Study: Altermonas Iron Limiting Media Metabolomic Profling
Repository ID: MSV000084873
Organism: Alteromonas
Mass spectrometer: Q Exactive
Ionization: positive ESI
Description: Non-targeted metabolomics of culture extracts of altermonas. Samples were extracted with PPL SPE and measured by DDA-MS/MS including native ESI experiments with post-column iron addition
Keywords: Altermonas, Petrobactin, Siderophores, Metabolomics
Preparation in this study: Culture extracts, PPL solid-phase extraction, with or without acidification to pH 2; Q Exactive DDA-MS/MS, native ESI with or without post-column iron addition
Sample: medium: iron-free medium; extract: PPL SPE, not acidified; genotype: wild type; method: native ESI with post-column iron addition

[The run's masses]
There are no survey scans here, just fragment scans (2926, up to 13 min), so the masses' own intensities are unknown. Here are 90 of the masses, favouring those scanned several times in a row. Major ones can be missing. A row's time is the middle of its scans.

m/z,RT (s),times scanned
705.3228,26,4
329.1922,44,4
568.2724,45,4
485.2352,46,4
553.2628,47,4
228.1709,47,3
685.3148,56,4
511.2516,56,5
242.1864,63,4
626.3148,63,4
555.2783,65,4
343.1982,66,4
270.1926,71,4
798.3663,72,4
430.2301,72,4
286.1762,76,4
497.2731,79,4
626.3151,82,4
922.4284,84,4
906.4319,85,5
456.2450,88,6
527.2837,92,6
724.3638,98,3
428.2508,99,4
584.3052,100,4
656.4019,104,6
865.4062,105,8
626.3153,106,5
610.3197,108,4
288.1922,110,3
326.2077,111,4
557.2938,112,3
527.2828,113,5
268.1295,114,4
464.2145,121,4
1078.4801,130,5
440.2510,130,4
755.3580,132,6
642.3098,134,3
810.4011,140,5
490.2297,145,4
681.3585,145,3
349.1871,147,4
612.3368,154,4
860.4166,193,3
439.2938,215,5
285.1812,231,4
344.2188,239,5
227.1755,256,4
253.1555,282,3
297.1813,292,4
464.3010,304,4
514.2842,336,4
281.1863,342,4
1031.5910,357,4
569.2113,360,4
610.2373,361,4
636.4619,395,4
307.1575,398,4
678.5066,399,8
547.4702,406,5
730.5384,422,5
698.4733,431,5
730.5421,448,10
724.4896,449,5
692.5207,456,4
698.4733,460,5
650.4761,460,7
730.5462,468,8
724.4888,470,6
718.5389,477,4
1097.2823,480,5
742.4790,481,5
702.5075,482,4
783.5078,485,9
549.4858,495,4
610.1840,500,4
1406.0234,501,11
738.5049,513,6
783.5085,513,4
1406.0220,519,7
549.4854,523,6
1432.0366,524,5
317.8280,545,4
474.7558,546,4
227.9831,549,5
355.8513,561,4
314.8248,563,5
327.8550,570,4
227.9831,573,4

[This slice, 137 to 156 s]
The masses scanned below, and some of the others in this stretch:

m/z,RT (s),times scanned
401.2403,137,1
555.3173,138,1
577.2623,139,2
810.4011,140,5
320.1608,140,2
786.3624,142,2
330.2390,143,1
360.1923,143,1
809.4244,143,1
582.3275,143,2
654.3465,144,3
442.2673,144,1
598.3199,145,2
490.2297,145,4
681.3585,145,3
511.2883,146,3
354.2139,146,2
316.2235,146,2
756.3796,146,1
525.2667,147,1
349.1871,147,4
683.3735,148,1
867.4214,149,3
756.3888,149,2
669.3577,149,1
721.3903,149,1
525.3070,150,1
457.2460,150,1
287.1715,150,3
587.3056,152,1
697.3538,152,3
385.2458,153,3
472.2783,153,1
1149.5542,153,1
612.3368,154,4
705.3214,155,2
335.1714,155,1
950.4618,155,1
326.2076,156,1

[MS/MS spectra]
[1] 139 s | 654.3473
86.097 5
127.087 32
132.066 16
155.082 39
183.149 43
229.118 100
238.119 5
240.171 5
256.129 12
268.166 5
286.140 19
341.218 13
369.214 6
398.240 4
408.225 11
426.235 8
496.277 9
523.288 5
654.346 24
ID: Likely formula C29H47N7O10 ([M+H]+, ion C29H48N7O10+). Likely class: Polypeptides.
Peak assignments: 654.346 C29H48N7O10+ precursor; 523.288 C24H39N6O7+; 496.277 C23H38N5O7+; 286.140 C12H20N3O5+; 268.166 C13H22N3O3+; 256.129 C11H18N3O4+; 240.171 C12H22N3O2+; 238.119 C11H16N3O3+; 229.118 C10H17N2O4+; 183.149 C10H19N2O+; 155.082 C7H11N2O2+; 132.066 C5H10NO3+; 127.087 C6H11N2O+; 86.097 C5H12N+

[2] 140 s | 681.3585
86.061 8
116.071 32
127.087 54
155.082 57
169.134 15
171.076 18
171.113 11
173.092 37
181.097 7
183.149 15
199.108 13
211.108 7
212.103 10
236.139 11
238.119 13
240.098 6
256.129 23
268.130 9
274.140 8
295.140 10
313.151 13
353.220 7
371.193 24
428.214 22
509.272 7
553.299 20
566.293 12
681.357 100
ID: Tentative composition C30H49N8O10+. Another ion of the same compound would help confirm this.
Peak assignments: 681.357 C30H49N8O10+ precursor; 566.293 C25H40N7O8+; 553.299 C25H41N6O8+; 509.272 C23H37N6O7+; 428.214 C18H30N5O7+; 274.140 C11H20N3O5+; 268.130 C12H18N3O4+; 256.129 C11H18N3O4+; 240.098 C10H14N3O4+; 238.119 C11H16N3O3+; 236.139 C12H18N3O2+; 212.103 C9H14N3O3+; 211.108 C10H15N2O3+; 199.108 C9H15N2O3+; 183.149 C10H19N2O+; 181.097 C9H13N2O2+; 173.092 C7H13N2O3+; 171.113 C8H15N2O2+; 171.076 C7H11N2O3+; 169.134 C9H17N2O+; 155.082 C7H11N2O2+; 127.087 C6H11N2O+; 116.071 C5H10NO2+; 86.061 C4H8NO+

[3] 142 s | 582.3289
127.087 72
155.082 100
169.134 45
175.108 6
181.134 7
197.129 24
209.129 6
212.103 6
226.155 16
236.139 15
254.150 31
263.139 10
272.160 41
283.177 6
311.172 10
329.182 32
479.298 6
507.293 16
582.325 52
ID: Low-mass fragments fit 169.134 C9H17N2O+, 155.082 C7H11N2O2+, 127.087 C6H11N2O+. Formula candidates: C31H44N5O6+ 0.26. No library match.

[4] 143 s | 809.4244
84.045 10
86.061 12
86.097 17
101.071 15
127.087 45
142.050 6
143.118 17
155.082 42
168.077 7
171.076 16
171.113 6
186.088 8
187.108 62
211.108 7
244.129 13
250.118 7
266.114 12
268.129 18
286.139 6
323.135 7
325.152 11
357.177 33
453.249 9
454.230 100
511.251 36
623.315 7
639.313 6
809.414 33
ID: Low-mass fragments fit 171.113 C8H15N2O2+, 171.076 C7H11N2O3+, 168.077 C7H10N3O2+, 155.082 C7H11N2O2+, 143.118 C7H15N2O+, 142.050 C6H8NO3+, 127.087 C6H11N2O+, 101.071 C4H9N2O+, 86.097 C5H12N+, 86.061 C4H8NO+, 84.045 C4H6NO+. Possible markers: 86.097 (leucine or isoleucine immonium). No formula scored well. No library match.

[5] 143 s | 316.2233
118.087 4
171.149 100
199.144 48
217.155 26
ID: [M+H]+ of C15H29N3O4; a weak lead is CC(C)C(N)C(=O)NC(C(=O)NC(C(=O)O)C(C)C)C(C)C or something close to it.
Peak assignments: 217.155 C10H21N2O3+ loss of C5H9NO; 199.144 C10H19N2O2+; 171.149 C9H19N2O+; 118.087 C5H12NO2+
Candidates for C15H29N3O4 [M+H]+, with the chance of each: 0.44 CC(C)C(N)C(=O)NC(C(=O)NC(C(=O)O)C(C)C)C(C)C; 0.56 none of these

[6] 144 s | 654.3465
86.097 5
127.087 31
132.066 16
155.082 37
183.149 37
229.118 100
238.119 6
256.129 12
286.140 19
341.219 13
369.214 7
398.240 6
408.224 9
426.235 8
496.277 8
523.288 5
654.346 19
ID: Likely formula C29H47N7O10 ([M+H]+, ion C29H48N7O10+).
Peak assignments: 654.346 C29H48N7O10+ precursor; 523.288 C24H39N6O7+; 496.277 C23H38N5O7+; 286.140 C12H20N3O5+; 256.129 C11H18N3O4+; 238.119 C11H16N3O3+; 229.118 C10H17N2O4+; 183.149 C10H19N2O+; 155.082 C7H11N2O2+; 132.066 C5H10NO3+; 127.087 C6H11N2O+; 86.097 C5H12N+

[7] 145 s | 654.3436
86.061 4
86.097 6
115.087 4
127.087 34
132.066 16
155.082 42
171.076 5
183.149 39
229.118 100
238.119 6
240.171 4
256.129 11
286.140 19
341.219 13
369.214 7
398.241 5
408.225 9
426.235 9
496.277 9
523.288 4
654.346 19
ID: Likely formula C29H47N7O10 ([M+H]+, ion C29H48N7O10+). Likely class: Polypeptides.
Peak assignments: 654.346 C29H48N7O10+ precursor; 523.288 C24H39N6O7+; 496.277 C23H38N5O7+; 286.140 C12H20N3O5+; 256.129 C11H18N3O4+; 240.171 C12H22N3O2+; 238.119 C11H16N3O3+; 229.118 C10H17N2O4+; 183.149 C10H19N2O+; 171.076 C7H11N2O3+; 155.082 C7H11N2O2+; 132.066 C5H10NO3+; 127.087 C6H11N2O+; 115.087 C5H11N2O+; 86.097 C5H12N+; 86.061 C4H8NO+

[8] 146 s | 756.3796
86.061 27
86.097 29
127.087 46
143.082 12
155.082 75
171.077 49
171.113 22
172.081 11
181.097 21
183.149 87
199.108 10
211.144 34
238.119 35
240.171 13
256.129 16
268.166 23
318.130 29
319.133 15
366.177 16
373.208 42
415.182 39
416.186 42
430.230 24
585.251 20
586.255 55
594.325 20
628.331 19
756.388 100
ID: Low-mass fragments fit 171.113 C8H15N2O2+, 171.077 C7H11N2O3+, 155.082 C7H11N2O2+, 143.082 C6H11N2O2+, 127.087 C6H11N2O+, 86.097 C5H12N+, 86.061 C4H8NO+. Possible markers: 86.097 (leucine or isoleucine immonium). No formula scored well. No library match.

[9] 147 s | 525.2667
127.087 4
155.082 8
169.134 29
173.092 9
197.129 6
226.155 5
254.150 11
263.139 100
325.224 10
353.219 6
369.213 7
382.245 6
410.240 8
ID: Tentative composition C23H37N6O8+. Another ion of the same compound would help confirm this.
Peak assignments: 410.240 C19H32N5O5+; 369.213 C17H29N4O5+; 263.139 C14H19N2O3+; 254.150 C12H20N3O3+; 226.155 C11H20N3O2+; 197.129 C10H17N2O2+; 173.092 C7H13N2O3+; 169.134 C9H17N2O+; 155.082 C7H11N2O2+; 127.087 C6H11N2O+

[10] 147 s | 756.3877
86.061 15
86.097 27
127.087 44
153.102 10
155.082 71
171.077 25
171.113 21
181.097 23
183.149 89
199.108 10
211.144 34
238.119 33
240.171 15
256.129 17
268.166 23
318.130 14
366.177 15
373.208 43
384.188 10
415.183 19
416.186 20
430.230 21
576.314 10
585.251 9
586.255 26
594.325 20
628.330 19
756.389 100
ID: Low-mass fragments fit 171.113 C8H15N2O2+, 171.077 C7H11N2O3+, 155.082 C7H11N2O2+, 153.102 C8H13N2O+, 127.087 C6H11N2O+, 86.097 C5H12N+, 86.061 C4H8NO+. Possible markers: 86.097 (leucine or isoleucine immonium). Formula candidates: C43H54N3O9+ 0.21. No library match.

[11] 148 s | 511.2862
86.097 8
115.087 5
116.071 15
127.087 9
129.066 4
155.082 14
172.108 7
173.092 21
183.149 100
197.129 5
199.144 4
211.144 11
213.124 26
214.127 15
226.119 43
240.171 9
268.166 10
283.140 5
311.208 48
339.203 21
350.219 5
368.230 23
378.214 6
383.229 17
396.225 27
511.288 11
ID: Likely formula C23H38N6O7 ([M+H]+, ion C23H39N6O7+). Likely class: Polypeptides. A better scan would help confirm this.
Peak assignments: 511.288 C23H39N6O7+ precursor; 396.225 C18H30N5O5+; 383.229 C18H31N4O5+; 378.214 C18H28N5O4+; 368.230 C17H30N5O4+; 339.203 C16H27N4O4+; 283.140 C12H19N4O4+; 268.166 C13H22N3O3+; 240.171 C12H22N3O2+; 226.119 C10H16N3O3+; 213.124 C10H17N2O3+; 211.144 C11H19N2O2+; 199.144 C10H19N2O2+; 197.129 C10H17N2O2+; 183.149 C10H19N2O+; 173.092 C7H13N2O3+; 172.108 C7H14N3O2+; 155.082 C7H11N2O2+; 129.066 C5H9N2O2+; 127.087 C6H11N2O+; 116.071 C5H10NO2+; 115.087 C5H11N2O+; 86.097 C5H12N+

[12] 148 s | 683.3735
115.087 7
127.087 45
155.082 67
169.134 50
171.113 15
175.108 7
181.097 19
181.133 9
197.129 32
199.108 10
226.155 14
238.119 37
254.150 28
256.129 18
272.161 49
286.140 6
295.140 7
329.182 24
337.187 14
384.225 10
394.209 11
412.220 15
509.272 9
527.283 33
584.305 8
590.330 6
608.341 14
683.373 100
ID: Likely formula C30H50N8O10 ([M+H]+, ion C30H51N8O10+).
Peak assignments: 683.373 C30H51N8O10+ precursor; 608.341 C28H46N7O8+ loss of C2H5NO2; 590.330 C28H44N7O7+ loss of C2H7NO3; 584.305 C25H42N7O9+ loss of C5H9NO; 527.283 C23H39N6O8+; 509.272 C23H37N6O7+; 384.225 C17H30N5O5+; 286.140 C12H20N3O5+; 272.161 C12H22N3O4+; 256.129 C11H18N3O4+; 254.150 C12H20N3O3+; 238.119 C11H16N3O3+; 226.155 C11H20N3O2+; 199.108 C9H15N2O3+; 197.129 C10H17N2O2+; 181.133 C10H17N2O+; 181.097 C9H13N2O2+; 175.108 C7H15N2O3+; 171.113 C8H15N2O2+; 169.134 C9H17N2O+; 155.082 C7H11N2O2+; 127.087 C6H11N2O+; 115.087 C5H11N2O+
Candidates for C30H50N8O10 [M+H]+, with the chance of each: 0.18 CC(C)C(N)C(=O)NCC(=O)N1CCCC1C(=O)NC(C(=O)NCC(=O)N1CCCC1C(=O)NC(C(=O)NCC(=O)O)C(C)C)C(C)O (in silico); 0.82 none of these

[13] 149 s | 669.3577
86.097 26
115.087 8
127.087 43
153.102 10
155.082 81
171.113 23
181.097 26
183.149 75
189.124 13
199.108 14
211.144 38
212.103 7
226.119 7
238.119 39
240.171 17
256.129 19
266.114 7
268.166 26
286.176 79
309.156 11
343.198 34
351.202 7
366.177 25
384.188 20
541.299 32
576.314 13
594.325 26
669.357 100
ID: Likely formula C29H48N8O10 ([M+H]+, ion C29H49N8O10+). Likely class: Polypeptides.
Peak assignments: 669.357 C29H49N8O10+ precursor; 594.325 C27H44N7O8+ loss of C2H5NO2; 576.314 C27H42N7O7+ loss of C2H7NO3; 541.299 C24H41N6O8+; 286.176 C13H24N3O4+; 268.166 C13H22N3O3+; 266.114 C12H16N3O4+; 256.129 C11H18N3O4+; 240.171 C12H22N3O2+; 238.119 C11H16N3O3+; 226.119 C10H16N3O3+; 212.103 C9H14N3O3+; 211.144 C11H19N2O2+; 199.108 C9H15N2O3+; 189.124 C8H17N2O3+; 183.149 C10H19N2O+; 181.097 C9H13N2O2+; 171.113 C8H15N2O2+; 155.082 C7H11N2O2+; 153.102 C8H13N2O+; 127.087 C6H11N2O+; 115.087 C5H11N2O+; 86.097 C5H12N+
Candidates for C29H48N8O10 [M+H]+, with the chance of each: 0.11 CC(C)CC(NC(=O)C1CCCN1C(=O)CNC(=O)C(NC(=O)C1CCCN1C(=O)CNC(=O)C(C)N)C(C)O)C(=O)NCC(=O)O (in silico); 0.89 none of these

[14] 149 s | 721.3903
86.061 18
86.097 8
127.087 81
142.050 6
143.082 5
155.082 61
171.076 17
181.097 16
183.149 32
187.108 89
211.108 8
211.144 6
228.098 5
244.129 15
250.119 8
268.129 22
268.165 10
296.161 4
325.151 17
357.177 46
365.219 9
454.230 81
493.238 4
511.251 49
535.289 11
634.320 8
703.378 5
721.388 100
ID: Likely formula C33H52N8O10 ([M+H]+, ion C33H53N8O10+). Likely class: Polypeptides.
Peak assignments: 721.388 C33H53N8O10+ precursor; 703.378 C33H51N8O9+ loss of H2O; 634.320 C29H44N7O9+ loss of C4H9NO; 535.289 C25H39N6O7+; 511.251 C22H35N6O8+; 493.238 C17H33N8O9+; 454.230 C20H32N5O7+; 296.161 C14H22N3O4+; 268.165 C13H22N3O3+; 268.129 C12H18N3O4+; 250.119 C12H16N3O3+; 244.129 C10H18N3O4+; 228.098 C9H14N3O4+; 211.144 C11H19N2O2+; 211.108 C10H15N2O3+; 187.108 C8H15N2O3+; 183.149 C10H19N2O+; 181.097 C9H13N2O2+; 171.076 C7H11N2O3+; 155.082 C7H11N2O2+; 143.082 C6H11N2O2+; 142.050 C6H8NO3+; 127.087 C6H11N2O+; 86.097 C5H12N+; 86.061 C4H8NO+
Candidates for C33H52N8O10 [M+H]+, with the chance of each: 0.12 CC(C)CC(NC(=O)C1CCCN1)C(=O)NCC(=O)N1CCCC1C(=O)N1CC(O)CC1C(=O)NCC(=O)N1CCCC1C(=O)NC(C)C(=O)O (in silico); 0.03 CCC(C)C(NC(=O)C1CCCN1)C(=O)NCC(=O)N1CCCC1C(=O)N1CC(O)CC1C(=O)NCC(=O)N1CCCC1C(=O)NC(C)C(=O)O (in silico); 0.85 none of these

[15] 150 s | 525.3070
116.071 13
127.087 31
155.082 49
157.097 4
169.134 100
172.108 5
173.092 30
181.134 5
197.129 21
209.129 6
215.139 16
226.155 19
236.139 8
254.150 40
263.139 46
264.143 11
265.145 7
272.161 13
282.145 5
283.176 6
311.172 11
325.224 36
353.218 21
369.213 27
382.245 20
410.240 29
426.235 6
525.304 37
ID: Low-mass fragments fit 173.092 C7H13N2O3+, 169.134 C9H17N2O+, 155.082 C7H11N2O2+, 127.087 C6H11N2O+, 116.071 C5H10NO2+. No formula scored well. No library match.

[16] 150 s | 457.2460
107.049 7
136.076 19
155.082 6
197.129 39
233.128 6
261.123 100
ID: [M+H]+ of C24H32N4O5; a weak lead is Mabetailiamide, CC(C)C1NC(=O)C2CCCN2C(=O)C(Cc2ccc(O)cc2)NC(=O)C2CCCN2C1=O or something close to it. Likely class: Carboxylic acids and derivatives.
Peak assignments: 261.123 C14H17N2O3+; 233.128 C13H17N2O2+; 197.129 C10H17N2O2+; 155.082 C7H11N2O2+; 136.076 C8H10NO+; 107.049 C7H7O+

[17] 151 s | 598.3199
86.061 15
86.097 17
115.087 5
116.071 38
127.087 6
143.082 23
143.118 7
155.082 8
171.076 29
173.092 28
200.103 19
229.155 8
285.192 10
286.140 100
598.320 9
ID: Ion formula C26H44N7O9+; adduct and structure open. Likely class: Polypeptides. A better scan would help confirm this.
Peak assignments: 598.320 C26H44N7O9+ precursor; 286.140 C12H20N3O5+; 285.192 C13H25N4O3+; 229.155 C11H21N2O3+; 200.103 C8H14N3O3+; 173.092 C7H13N2O3+; 171.076 C7H11N2O3+; 155.082 C7H11N2O2+; 143.118 C7H15N2O+; 143.082 C6H11N2O2+; 127.087 C6H11N2O+; 116.071 C5H10NO2+; 115.087 C5H11N2O+; 86.097 C5H12N+; 86.061 C4H8NO+

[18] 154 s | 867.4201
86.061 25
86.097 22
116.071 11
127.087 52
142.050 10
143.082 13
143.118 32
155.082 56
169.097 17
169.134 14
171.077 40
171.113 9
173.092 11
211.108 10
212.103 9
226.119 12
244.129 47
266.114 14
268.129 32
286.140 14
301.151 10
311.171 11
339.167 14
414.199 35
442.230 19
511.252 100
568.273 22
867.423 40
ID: Low-mass fragments fit 173.092 C7H13N2O3+, 171.113 C8H15N2O2+, 171.077 C7H11N2O3+, 169.134 C9H17N2O+, 169.097 C8H13N2O2+, 155.082 C7H11N2O2+, 143.118 C7H15N2O+, 143.082 C6H11N2O2+, 142.050 C6H8NO3+, 127.087 C6H11N2O+, 116.071 C5H10NO2+, 86.097 C5H12N+, 86.061 C4H8NO+. Possible markers: 86.097 (leucine or isoleucine immonium). No formula scored well. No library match.

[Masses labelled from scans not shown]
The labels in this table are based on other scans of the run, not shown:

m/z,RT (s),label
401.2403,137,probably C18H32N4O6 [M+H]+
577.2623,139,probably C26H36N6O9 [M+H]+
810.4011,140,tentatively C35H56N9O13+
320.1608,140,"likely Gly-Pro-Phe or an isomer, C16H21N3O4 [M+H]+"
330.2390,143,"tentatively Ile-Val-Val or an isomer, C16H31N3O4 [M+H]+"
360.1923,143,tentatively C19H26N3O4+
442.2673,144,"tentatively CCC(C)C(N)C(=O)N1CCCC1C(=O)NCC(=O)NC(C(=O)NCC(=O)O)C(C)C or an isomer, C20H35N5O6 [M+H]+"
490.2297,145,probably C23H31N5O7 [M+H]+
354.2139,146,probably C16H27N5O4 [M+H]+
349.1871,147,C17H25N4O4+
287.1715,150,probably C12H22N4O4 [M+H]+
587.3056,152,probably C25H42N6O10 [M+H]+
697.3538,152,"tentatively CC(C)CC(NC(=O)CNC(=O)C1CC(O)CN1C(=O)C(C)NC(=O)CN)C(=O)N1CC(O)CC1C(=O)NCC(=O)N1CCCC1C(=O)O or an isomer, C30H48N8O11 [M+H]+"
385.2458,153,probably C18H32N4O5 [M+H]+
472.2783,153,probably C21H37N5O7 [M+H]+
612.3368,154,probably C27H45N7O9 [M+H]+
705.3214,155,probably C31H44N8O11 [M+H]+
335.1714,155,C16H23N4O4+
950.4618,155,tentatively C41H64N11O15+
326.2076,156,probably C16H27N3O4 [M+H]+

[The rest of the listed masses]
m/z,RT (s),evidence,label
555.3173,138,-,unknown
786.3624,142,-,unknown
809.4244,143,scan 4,unknown
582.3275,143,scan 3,unknown
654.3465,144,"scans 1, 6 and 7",probably C29H47N7O10 [M+H]+
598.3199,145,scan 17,probably C26H44N7O9+
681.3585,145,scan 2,tentatively C30H49N8O10+
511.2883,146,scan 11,probably C23H38N6O7 [M+H]+
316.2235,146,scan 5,"tentatively CC(C)C(N)C(=O)NC(C(=O)NC(C(=O)O)C(C)C)C(C)C or an isomer, C15H29N3O4 [M+H]+"
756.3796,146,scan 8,unknown
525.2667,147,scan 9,tentatively C23H37N6O8+
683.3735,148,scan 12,probably C30H50N8O10 [M+H]+
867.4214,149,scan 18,unknown
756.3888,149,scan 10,unknown
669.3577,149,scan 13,probably C29H48N8O10 [M+H]+
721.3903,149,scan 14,probably C33H52N8O10 [M+H]+
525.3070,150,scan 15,unknown
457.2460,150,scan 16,"tentatively Mabetailiamide or an isomer, C24H32N4O5 [M+H]+"
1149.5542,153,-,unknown